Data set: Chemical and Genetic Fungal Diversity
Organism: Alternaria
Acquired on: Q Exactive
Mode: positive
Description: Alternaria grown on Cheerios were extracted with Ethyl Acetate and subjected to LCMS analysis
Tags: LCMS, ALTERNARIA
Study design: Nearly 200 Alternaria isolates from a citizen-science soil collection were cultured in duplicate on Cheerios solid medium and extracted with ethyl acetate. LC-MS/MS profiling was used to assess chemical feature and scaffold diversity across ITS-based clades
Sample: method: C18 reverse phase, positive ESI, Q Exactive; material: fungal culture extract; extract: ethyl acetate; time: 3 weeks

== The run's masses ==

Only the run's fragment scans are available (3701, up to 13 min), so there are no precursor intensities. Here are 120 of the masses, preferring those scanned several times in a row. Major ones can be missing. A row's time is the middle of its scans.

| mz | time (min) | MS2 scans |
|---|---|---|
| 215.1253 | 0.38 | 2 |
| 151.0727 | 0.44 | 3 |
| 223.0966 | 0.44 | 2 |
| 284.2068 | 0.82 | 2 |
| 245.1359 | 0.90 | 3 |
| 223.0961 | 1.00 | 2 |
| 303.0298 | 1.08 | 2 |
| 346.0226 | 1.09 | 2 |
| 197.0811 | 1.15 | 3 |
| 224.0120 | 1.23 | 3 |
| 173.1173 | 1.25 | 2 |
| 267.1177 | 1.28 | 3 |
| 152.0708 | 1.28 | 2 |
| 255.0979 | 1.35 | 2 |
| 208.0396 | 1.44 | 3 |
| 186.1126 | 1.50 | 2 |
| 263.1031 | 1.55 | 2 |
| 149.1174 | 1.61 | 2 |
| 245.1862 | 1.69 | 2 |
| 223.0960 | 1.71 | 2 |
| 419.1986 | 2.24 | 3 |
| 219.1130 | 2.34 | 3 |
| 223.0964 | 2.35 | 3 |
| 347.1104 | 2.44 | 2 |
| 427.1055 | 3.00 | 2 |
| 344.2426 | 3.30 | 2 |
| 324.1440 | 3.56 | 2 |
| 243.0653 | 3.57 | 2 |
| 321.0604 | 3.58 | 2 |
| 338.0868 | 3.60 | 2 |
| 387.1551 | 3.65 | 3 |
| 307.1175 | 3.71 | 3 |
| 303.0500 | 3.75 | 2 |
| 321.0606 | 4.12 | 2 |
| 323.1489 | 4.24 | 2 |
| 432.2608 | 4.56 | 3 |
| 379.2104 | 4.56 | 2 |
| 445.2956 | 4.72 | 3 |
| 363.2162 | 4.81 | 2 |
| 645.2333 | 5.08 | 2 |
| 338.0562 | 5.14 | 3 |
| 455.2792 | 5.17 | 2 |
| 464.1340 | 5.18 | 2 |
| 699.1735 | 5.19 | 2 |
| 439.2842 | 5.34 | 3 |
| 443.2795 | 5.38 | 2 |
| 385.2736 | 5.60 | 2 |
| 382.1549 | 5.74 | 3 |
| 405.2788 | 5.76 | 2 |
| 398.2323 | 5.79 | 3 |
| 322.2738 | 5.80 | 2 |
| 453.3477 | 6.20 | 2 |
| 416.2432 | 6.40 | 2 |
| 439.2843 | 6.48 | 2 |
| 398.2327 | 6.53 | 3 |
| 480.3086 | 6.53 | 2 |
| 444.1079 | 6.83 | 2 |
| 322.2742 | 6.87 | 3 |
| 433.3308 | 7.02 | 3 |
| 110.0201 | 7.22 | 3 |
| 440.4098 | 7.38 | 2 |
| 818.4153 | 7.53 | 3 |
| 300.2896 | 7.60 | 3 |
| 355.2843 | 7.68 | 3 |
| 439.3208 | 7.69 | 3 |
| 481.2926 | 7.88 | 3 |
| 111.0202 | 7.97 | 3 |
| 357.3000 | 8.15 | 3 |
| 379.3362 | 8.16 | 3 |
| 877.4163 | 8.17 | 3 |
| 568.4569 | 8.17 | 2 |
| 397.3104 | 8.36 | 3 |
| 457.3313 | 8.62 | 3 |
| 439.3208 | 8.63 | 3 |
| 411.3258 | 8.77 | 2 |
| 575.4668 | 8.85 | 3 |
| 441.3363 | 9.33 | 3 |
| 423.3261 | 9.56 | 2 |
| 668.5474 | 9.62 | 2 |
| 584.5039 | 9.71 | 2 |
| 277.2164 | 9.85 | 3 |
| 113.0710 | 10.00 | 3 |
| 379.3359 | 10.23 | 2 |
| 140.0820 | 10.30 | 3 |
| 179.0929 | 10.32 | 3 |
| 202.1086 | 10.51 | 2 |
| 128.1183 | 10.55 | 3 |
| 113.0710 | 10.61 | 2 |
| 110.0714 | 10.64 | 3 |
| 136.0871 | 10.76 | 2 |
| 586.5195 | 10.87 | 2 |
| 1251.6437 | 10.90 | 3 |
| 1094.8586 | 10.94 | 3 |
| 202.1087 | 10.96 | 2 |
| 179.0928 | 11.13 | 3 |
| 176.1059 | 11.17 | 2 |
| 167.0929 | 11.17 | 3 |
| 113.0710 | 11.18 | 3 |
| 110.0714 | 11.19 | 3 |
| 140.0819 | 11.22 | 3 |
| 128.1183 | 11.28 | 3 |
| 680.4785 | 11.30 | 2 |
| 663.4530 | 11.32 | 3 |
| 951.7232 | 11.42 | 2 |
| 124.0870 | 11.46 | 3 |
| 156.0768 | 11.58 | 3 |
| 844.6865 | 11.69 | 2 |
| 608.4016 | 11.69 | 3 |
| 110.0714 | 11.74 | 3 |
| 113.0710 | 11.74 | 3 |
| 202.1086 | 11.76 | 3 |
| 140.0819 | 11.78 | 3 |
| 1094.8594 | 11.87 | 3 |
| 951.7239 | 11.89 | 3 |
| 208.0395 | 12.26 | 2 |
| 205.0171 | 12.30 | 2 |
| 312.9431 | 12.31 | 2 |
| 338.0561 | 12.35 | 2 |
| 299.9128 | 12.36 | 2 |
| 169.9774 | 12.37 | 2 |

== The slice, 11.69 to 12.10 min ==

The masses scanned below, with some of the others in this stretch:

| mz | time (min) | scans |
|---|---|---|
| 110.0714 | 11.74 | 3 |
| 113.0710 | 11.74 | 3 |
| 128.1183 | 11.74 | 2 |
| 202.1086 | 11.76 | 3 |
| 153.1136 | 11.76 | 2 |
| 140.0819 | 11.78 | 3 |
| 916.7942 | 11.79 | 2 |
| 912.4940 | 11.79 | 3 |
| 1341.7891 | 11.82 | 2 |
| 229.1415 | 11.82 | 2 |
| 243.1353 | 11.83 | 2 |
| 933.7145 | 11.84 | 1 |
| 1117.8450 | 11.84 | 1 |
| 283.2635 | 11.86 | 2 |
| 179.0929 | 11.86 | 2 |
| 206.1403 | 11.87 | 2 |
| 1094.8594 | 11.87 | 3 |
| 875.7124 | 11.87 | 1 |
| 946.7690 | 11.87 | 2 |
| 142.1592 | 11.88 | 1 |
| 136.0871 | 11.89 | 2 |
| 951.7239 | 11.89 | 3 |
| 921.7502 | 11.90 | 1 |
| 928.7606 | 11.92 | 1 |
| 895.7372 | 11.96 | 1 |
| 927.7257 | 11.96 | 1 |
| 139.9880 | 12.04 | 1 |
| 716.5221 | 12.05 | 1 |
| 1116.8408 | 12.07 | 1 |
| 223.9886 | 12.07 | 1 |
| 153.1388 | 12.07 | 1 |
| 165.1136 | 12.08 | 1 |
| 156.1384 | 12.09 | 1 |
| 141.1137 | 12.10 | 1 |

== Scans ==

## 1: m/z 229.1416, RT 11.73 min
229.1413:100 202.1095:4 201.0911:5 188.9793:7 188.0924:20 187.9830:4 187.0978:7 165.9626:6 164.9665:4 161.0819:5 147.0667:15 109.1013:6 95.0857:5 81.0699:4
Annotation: Best ion formula, uncertain: C10H22NaO4+. Another ion of the same compound would help confirm this.

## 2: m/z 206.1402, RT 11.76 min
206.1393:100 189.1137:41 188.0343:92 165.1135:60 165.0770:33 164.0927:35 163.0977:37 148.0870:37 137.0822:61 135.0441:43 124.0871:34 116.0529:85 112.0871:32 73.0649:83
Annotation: Losses from the precursor: NH3 to 189.1137, C3H6 to 164.0927. Best ion formula, uncertain: C10H16N5+. Another ion of the same compound would help confirm this.

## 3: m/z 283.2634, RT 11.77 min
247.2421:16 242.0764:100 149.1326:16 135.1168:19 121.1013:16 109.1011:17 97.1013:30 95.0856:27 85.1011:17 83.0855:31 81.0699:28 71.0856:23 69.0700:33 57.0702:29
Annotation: Losses from the precursor: 2 H2O to 247.2421. The ion is C18H35O2+. Class: Fatty Acyls.

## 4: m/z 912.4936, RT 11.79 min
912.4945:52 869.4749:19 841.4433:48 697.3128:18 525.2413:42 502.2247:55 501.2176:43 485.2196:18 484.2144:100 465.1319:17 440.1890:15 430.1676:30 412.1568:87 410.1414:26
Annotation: No formula scored well. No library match.

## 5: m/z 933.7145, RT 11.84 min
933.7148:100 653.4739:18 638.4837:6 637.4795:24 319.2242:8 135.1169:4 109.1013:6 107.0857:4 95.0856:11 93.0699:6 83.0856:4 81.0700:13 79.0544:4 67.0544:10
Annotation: Best ion formula, uncertain: C57H98NaO8+.

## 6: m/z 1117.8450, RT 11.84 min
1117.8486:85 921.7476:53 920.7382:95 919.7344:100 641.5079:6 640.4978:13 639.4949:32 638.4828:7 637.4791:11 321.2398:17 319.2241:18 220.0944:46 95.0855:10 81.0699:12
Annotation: Fragments with one fitting formula: 95.0855 C7H11+, 81.0699 C6H9+. No formula scored well. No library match.

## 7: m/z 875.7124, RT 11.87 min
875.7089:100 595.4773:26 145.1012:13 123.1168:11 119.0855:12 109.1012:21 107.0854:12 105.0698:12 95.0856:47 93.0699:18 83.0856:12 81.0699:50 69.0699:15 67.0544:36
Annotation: Fragments with one fitting formula: 109.1012 C8H13+, 95.0856 C7H11+, 93.0699 C7H9+, 81.0699 C6H9+, 67.0544 C5H7+. No formula scored well. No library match.

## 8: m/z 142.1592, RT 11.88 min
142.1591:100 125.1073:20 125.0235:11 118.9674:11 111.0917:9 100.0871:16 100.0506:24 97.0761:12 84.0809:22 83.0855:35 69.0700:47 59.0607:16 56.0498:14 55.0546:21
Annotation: Losses from the precursor: C3H9N to 83.0855. The ion is C9H20N+.

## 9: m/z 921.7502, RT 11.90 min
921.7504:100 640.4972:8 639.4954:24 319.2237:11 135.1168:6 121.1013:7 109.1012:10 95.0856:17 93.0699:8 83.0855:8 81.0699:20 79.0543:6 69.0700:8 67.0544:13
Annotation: Best ion formula, uncertain: C57H102NaO7+.

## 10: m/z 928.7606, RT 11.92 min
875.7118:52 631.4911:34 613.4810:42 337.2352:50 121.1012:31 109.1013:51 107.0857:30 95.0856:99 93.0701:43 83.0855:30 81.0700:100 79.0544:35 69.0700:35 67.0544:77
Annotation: Best ion formula, uncertain: C57H102NO8+.

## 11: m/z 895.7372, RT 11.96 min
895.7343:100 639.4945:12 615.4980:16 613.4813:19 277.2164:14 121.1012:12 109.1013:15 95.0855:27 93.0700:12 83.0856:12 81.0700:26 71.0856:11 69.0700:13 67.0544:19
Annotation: Best ion formula, uncertain: C55H100NaO7+.

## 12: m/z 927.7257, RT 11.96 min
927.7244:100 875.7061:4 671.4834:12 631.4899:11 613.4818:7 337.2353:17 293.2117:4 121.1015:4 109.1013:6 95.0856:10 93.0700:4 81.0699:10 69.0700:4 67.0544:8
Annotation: Best ion formula, uncertain: C55H100NaO9+. Another ion of the same compound would help confirm this.

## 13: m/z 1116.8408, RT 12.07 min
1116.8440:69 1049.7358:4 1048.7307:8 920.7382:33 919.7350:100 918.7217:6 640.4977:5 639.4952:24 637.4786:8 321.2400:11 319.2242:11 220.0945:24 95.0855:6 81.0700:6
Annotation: Fragments with one fitting formula: 95.0855 C7H11+, 81.0700 C6H9+. No formula scored well. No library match.

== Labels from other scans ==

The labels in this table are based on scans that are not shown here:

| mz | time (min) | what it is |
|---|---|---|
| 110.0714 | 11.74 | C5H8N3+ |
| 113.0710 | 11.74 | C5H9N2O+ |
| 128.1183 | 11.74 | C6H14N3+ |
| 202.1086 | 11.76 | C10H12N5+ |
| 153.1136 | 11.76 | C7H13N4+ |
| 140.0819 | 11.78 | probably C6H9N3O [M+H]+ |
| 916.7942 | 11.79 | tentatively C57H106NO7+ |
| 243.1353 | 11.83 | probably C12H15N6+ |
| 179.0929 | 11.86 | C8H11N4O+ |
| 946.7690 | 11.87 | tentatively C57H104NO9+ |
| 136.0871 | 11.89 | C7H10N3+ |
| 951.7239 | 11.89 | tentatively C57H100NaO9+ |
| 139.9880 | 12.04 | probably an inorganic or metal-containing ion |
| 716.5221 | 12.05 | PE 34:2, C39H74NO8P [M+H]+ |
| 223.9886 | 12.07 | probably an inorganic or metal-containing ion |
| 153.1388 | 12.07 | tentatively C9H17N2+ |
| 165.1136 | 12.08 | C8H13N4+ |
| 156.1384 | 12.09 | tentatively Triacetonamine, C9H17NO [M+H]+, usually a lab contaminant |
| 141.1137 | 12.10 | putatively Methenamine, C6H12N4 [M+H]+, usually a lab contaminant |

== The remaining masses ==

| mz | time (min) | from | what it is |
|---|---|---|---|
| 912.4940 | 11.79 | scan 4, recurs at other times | unlabelled (perhaps background, or a peak's tail) |
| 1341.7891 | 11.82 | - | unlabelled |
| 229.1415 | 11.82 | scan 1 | tentatively C10H22NaO4+ |
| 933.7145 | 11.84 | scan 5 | tentatively C57H98NaO8+ |
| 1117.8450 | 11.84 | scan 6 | unlabelled |
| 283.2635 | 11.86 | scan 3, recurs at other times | C18H35O2+ (perhaps background, or a peak's tail) |
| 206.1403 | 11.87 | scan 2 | tentatively C10H16N5+ |
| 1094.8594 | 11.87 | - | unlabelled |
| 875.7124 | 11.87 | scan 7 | unlabelled |
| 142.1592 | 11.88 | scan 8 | probably C9H20N+ |
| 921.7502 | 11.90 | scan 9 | tentatively C57H102NaO7+ |
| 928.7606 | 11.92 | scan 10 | tentatively C57H102NO8+ |
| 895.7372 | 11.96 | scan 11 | tentatively C55H100NaO7+ |
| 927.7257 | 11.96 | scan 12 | tentatively C55H100NaO9+ |
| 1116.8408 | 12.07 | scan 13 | unlabelled |